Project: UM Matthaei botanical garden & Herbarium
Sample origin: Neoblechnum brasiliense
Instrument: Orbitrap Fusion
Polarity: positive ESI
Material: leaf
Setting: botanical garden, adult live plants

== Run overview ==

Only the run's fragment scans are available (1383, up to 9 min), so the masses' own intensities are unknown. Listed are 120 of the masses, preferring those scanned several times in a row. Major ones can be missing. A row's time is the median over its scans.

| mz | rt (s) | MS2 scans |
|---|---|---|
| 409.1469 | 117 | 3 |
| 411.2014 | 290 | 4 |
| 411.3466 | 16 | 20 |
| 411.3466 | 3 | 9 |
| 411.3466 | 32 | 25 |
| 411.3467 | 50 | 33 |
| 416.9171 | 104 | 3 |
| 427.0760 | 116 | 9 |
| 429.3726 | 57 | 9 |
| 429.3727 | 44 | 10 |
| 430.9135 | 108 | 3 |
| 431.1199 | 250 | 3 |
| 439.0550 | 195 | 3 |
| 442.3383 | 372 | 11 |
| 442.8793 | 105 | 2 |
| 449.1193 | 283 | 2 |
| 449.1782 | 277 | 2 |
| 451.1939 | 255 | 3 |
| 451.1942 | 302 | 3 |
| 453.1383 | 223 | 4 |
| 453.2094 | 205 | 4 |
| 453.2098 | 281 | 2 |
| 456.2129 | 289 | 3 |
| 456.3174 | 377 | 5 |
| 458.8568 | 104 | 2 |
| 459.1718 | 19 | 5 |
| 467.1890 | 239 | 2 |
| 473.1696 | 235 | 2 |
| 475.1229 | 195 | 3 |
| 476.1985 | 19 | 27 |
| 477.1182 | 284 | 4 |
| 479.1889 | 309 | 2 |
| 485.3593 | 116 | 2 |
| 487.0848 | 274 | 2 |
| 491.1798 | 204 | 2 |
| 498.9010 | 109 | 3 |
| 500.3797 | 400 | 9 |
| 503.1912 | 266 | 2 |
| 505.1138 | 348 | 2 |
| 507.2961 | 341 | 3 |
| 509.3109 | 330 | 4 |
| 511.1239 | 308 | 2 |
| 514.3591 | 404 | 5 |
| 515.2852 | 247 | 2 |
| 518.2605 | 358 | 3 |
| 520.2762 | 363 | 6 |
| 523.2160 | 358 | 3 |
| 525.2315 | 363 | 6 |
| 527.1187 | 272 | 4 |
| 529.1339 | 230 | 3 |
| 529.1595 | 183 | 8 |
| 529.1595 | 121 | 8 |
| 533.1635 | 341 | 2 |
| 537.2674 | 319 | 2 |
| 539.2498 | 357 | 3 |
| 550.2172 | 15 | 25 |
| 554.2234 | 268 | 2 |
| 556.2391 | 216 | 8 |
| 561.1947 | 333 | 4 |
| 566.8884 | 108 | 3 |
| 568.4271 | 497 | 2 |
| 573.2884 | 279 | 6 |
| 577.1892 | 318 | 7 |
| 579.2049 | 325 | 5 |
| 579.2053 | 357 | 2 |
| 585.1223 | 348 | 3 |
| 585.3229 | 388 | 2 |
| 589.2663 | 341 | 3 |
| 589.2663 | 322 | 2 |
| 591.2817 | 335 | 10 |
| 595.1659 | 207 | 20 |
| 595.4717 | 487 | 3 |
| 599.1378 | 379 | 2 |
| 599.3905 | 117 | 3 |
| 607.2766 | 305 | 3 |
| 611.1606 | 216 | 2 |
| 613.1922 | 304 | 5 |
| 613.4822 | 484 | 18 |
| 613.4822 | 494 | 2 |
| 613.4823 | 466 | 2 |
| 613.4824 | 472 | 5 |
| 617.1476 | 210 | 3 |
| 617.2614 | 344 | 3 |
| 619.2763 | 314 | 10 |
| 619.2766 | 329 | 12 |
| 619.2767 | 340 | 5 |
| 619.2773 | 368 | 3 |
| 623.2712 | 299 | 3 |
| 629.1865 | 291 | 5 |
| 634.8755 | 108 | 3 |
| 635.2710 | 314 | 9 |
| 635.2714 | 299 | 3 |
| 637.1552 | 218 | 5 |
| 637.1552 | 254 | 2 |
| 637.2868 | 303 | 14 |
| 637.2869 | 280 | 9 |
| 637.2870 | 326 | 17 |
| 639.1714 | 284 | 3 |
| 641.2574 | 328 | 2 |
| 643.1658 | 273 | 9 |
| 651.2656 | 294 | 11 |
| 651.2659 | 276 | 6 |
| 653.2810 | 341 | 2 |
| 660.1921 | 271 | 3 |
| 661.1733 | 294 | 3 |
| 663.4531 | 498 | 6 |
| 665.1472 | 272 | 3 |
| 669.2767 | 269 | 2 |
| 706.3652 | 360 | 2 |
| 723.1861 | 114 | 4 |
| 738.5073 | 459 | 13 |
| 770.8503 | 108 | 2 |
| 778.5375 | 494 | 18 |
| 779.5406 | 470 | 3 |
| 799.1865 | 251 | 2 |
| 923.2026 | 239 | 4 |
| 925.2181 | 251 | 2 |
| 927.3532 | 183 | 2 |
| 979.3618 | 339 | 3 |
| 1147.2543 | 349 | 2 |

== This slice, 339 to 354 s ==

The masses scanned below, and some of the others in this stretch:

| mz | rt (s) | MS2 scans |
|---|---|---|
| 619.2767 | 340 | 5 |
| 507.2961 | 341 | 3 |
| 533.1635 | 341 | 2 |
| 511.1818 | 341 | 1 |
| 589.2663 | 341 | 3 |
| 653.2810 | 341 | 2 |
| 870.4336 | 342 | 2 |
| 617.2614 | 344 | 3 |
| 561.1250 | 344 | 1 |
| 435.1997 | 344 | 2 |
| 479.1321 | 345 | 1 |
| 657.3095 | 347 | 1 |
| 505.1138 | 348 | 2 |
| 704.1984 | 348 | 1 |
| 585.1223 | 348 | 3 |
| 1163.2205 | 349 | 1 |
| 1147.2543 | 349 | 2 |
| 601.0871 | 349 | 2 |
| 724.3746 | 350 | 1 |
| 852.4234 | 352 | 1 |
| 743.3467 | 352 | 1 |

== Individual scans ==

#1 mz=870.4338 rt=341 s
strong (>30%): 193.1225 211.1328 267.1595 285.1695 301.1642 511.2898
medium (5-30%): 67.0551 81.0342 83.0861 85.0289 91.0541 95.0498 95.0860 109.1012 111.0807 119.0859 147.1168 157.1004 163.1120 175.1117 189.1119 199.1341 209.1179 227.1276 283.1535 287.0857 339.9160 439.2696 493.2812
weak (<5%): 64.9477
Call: Best ion formula, uncertain: C39H68NO20+. Confidence 0.59.
Annotated peaks:
511.2898 = C27H43O9+
493.2812 = C27H41O8+
439.2696 = C24H39O7+
301.1642 = C15H25O6+
285.1695 = C15H25O5+
283.1535 = C15H23O5+
267.1595 = C15H23O4+
227.1276 = C12H19O4+
211.1328 = C12H19O3+
209.1179 = C12H17O3+
193.1225 = C12H17O2+
189.1119 = C9H17O4+
175.1117 = C12H15O+
163.1120 = C11H15O+
157.1004 = C12H13+
147.1168 = C11H15+
119.0859 = C9H11+
111.0807 = C7H11O+
109.1012 = C8H13+
95.0860 = C7H11+
95.0498 = C6H7O+
91.0541 = C7H7+
85.0289 = C4H5O2+
83.0861 = C6H11+
81.0342 = C5H5O+
67.0551 = C5H7+

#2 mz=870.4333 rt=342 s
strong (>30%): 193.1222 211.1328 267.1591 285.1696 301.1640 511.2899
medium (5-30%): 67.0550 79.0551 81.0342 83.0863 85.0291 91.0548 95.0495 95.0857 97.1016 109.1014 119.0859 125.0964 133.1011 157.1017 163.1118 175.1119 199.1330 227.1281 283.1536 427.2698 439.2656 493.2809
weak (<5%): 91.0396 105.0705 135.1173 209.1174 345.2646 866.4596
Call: Best ion formula, uncertain: C39H68NO20+.
Annotated peaks:
511.2899 = C27H43O9+
493.2809 = C27H41O8+
427.2698 = C23H39O7+
345.2646 = C19H37O5+
301.1640 = C15H25O6+
285.1696 = C15H25O5+
283.1536 = C15H23O5+
267.1591 = C15H23O4+
227.1281 = C12H19O4+
211.1328 = C12H19O3+
209.1174 = C12H17O3+
199.1330 = C11H19O3+
193.1222 = C12H17O2+
175.1119 = C12H15O+
163.1118 = C11H15O+
157.1017 = C12H13+
135.1173 = C10H15+
133.1011 = C10H13+
125.0964 = C8H13O+
119.0859 = C9H11+
109.1014 = C8H13+
97.1016 = C7H13+
95.0857 = C7H11+
95.0495 = C6H7O+
91.0548 = C7H7+
91.0396 = C3H7O3+
85.0291 = C4H5O2+
83.0863 = C6H11+
81.0342 = C5H5O+
79.0551 = C6H7+
67.0550 = C5H7+

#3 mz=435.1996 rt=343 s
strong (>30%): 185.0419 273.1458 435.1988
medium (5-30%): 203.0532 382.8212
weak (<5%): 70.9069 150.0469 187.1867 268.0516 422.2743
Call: Likely formula C21H32O8 ([M+Na]+, ion C21H32NaO8+). Confidence 0.80.
Chance of each structure for C21H32O8 [M+Na]+:
C=C1OC2C(CCC3(C)C(OC4OC(CO)C(O)C(O)C4O)CC(=O)CC23)C1C, p=0.13
C=C1CC2OC(=O)C(C)C2CC2C1CCC2(C)OC1OC(CO)C(O)C(O)C1O, p=0.05
C=C1CCC2C1C1OC(=O)C(C)C1CCC2(C)OC1OC(CO)C(O)C(O)C1O, p=0.04
not listed, p=0.78
Annotated peaks:
435.1988 = C21H32NaO8+ (precursor)
273.1458 = C15H22NaO3+
203.0532 = C6H12NaO6+
185.0419 = C6H10NaO5+

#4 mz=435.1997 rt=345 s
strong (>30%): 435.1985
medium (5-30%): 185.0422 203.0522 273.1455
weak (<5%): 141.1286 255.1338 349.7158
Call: Likely formula C21H32O8 ([M+Na]+, ion C21H32NaO8+). Confidence 0.81.
Chance of each structure for C21H32O8 [M+Na]+:
C=C1OC2C(CCC3(C)C(OC4OC(CO)C(O)C(O)C4O)CC(=O)CC23)C1C, p=0.13
C=C1CC2OC(=O)C(C)C2CC2C1CCC2(C)OC1OC(CO)C(O)C(O)C1O, p=0.05
C=C1CCC2C1C1OC(=O)C(C)C1CCC2(C)OC1OC(CO)C(O)C(O)C1O, p=0.04
not listed, p=0.78
Annotated peaks:
435.1985 = C21H32NaO8+ (precursor)
273.1455 = C15H22NaO3+
203.0522 = C6H12NaO6+
185.0422 = C6H10NaO5+

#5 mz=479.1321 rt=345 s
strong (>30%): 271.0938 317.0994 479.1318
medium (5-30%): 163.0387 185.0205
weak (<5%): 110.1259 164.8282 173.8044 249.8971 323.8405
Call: Likely formula C24H24O9 ([M+Na]+, ion C24H24NaO9+). Confidence 0.97.
Annotated peaks:
479.1318 = C24H24NaO9+ (precursor)
317.0994 = C15H18NaO6+
271.0938 = C14H16NaO4+
185.0205 = C9H6NaO3+
163.0387 = C9H7O3+

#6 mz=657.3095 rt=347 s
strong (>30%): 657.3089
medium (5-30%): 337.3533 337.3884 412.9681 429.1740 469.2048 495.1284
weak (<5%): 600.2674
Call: Best ion formula, uncertain: C32H49O14+. Another ion of the same compound would help confirm this.

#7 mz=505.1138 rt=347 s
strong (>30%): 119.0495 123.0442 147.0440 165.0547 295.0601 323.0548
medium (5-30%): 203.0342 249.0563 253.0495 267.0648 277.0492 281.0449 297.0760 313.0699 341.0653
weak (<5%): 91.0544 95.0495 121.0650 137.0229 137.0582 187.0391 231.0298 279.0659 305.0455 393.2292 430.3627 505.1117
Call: Likely formula C27H20O10 ([M+H]+, ion C27H21O10+). Confidence 0.71.
Annotated peaks:
505.1117 = C27H21O10+ (precursor)
341.0653 = C18H13O7+
323.0548 = C18H11O6+
313.0699 = C17H13O6+
297.0760 = C17H13O5+
295.0601 = C17H11O5+
281.0449 = C16H9O5+
277.0492 = C17H9O4+
267.0648 = C16H11O4+
253.0495 = C15H9O4+
203.0342 = C11H7O4+
187.0391 = C11H7O3+
165.0547 = C9H9O3+
147.0440 = C9H7O2+
137.0229 = C7H5O3+
123.0442 = C7H7O2+
119.0495 = C8H7O+

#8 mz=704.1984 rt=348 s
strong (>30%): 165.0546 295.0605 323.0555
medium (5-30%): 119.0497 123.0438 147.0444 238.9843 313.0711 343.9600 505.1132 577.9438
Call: Likely formula C36H30O14 ([M+NH4]+, ion C36H34NO14+). Confidence 0.99. Class: 2-arylbenzofuran flavonoids.
Chance of each structure for C36H30O14 [M+NH4]+:
O=C(C=Cc1ccc(O)c2c1C(C(=O)OC(Cc1ccc(O)cc1)C(=O)O)C(c1ccc(O)c(O)c1)O2)OC(Cc1ccc(O)cc1)C(=O)O, p=0.43
not listed, p=0.57
Annotated peaks:
505.1132 = C27H21O10+
323.0555 = C18H11O6+
313.0711 = C17H13O6+
295.0605 = C17H11O5+
165.0546 = C9H9O3+
147.0444 = C9H7O2+
123.0438 = C7H7O2+
119.0497 = C8H7O+

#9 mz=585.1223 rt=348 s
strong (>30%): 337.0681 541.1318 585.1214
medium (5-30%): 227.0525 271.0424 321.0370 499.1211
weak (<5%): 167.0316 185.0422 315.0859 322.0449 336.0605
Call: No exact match. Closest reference: Maackiain-3-O-glucosyl-6''-O-malonate, O=C(O)CC(=O)OCC1OC(Oc2ccc3c(c2)OCC2c4cc5c(cc4OC32)OCO5)C(O)C(O)C1O ([M+Na]+ 555.1109), shifted by +30.0106 (+CH2O). 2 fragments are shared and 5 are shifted. That gives C26H26O14 ([M+Na]+). The formula is firmer than the structure.
Annotated peaks:
585.1214 = C26H26NaO14+ (precursor)
541.1318 = C25H26NaO12+
499.1211 = C23H24NaO11+
337.0681 = C17H14NaO6+
271.0424 = C9H12NaO8+
227.0525 = C8H12NaO6+

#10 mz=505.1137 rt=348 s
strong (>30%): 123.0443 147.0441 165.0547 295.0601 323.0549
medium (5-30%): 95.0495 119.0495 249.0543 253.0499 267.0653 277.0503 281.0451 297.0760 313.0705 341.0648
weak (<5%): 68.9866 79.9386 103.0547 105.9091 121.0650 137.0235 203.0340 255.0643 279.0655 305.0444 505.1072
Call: Likely formula C27H20O10 ([M+H]+, ion C27H21O10+). Confidence 0.71.
Annotated peaks:
505.1072 = C27H21O10+ (precursor)
341.0648 = C18H13O7+
323.0549 = C18H11O6+
313.0705 = C17H13O6+
297.0760 = C17H13O5+
295.0601 = C17H11O5+
281.0451 = C16H9O5+
279.0655 = C17H11O4+
277.0503 = C17H9O4+
267.0653 = C16H11O4+
253.0499 = C15H9O4+
249.0543 = C16H9O3+
165.0547 = C9H9O3+
147.0441 = C9H7O2+
137.0235 = C7H5O3+
123.0443 = C7H7O2+
121.0650 = C8H9O+
119.0495 = C8H7O+
95.0495 = C6H7O+

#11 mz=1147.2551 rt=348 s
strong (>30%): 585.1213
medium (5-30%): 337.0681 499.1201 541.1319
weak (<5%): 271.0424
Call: Elutes with scan 9, and together they fit one molecule, C26H26O14, as [M+Na]+ there and [2M+Na]+ here. The ion is then C52H52NaO28+.

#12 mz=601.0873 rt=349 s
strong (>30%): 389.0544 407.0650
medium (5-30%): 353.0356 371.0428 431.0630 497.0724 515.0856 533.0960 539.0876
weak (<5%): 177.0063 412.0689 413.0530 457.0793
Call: Losses from the precursor: C3H2O3 to 515.0856. Ranked ion formulas (unconfirmed): C24H25O16S+, score 0.62. The first would be C24H24O16S as [M+H]+. Assuming C24H25O16S+: fragment formulas: 539.0876 C23H23O13S+, 515.0856 C21H23O13S+, 457.0793 C19H21O11S+, 371.0428 C15H15O9S+, 353.0356 C11H13O13+. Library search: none.

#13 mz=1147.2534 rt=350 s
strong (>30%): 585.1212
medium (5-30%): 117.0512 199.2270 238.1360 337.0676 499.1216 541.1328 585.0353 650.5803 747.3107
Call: Appears at about the same time as scan 9, and the two masses fit one molecule, C26H26O14, as [M+Na]+ there and [2M+Na]+ here. That would make the ion C52H52NaO28+.

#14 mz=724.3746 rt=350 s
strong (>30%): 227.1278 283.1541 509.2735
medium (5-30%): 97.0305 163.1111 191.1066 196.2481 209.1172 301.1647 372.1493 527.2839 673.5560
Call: Best ion formula, uncertain: C33H58NO16+. A better scan would help confirm this. Confidence 0.63.
Annotated peaks:
527.2839 = C27H43O10+
372.1493 = C13H26NO11+
301.1647 = C15H25O6+
283.1541 = C15H23O5+
227.1278 = C12H19O4+
209.1172 = C12H17O3+
191.1066 = C12H15O2+
163.1111 = C11H15O+

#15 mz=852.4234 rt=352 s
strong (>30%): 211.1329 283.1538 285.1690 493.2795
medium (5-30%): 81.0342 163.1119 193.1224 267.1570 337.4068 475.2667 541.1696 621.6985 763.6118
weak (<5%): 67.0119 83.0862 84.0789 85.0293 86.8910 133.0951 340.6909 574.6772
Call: Best ion formula, uncertain: C39H66NO19+. Confidence 0.74.
Annotated peaks:
493.2795 = C27H41O8+
475.2667 = C27H39O7+
285.1690 = C15H25O5+
283.1538 = C15H23O5+
211.1329 = C12H19O3+
193.1224 = C12H17O2+
163.1119 = C11H15O+
85.0293 = C4H5O2+
83.0862 = C6H11+
81.0342 = C5H5O+

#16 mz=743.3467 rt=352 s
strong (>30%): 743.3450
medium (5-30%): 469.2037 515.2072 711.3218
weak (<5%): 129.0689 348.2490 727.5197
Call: Best ion formula, uncertain: C34H56NaO16+. Confidence 0.56.
Annotated peaks:
743.3450 = C34H56NaO16+ (precursor)
711.3218 = C33H52NaO15+
515.2072 = C22H36NaO12+
469.2037 = C21H34NaO10+
129.0689 = C10H9+

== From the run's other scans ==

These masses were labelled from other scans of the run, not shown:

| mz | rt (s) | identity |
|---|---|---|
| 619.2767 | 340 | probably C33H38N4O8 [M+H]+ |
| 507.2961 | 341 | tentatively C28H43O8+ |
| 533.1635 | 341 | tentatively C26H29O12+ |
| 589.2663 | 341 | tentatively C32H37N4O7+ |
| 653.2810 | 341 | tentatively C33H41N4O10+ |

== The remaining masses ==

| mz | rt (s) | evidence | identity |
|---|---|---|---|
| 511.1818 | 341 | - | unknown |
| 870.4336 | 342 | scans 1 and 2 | tentatively C39H68NO20+ |
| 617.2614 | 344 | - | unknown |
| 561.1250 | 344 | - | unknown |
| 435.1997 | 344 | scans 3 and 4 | probably C21H32O8 [M+Na]+ |
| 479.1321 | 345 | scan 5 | probably C24H24O9 [M+Na]+ |
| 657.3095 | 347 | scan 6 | tentatively C32H49O14+ |
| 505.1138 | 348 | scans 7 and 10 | probably C27H20O10 [M+H]+ |
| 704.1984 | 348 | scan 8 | probably C36H30O14 [M+NH4]+ |
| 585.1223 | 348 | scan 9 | probably C26H26O14 [M+Na]+ |
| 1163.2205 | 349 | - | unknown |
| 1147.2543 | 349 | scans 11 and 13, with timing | probably [2M+Na]+ of the molecule that gives 585.1223 (C26H26O14) |
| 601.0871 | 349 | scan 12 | unknown |
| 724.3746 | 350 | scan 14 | tentatively C33H58NO16+ |
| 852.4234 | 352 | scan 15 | tentatively C39H66NO19+ |
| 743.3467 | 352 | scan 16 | tentatively C34H56NaO16+ |

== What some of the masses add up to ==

- At 348 s, 2 masses probably come from one molecule, C26H26O14: 585.1223 [M+Na]+ and 1147.2543 [2M+Na]+.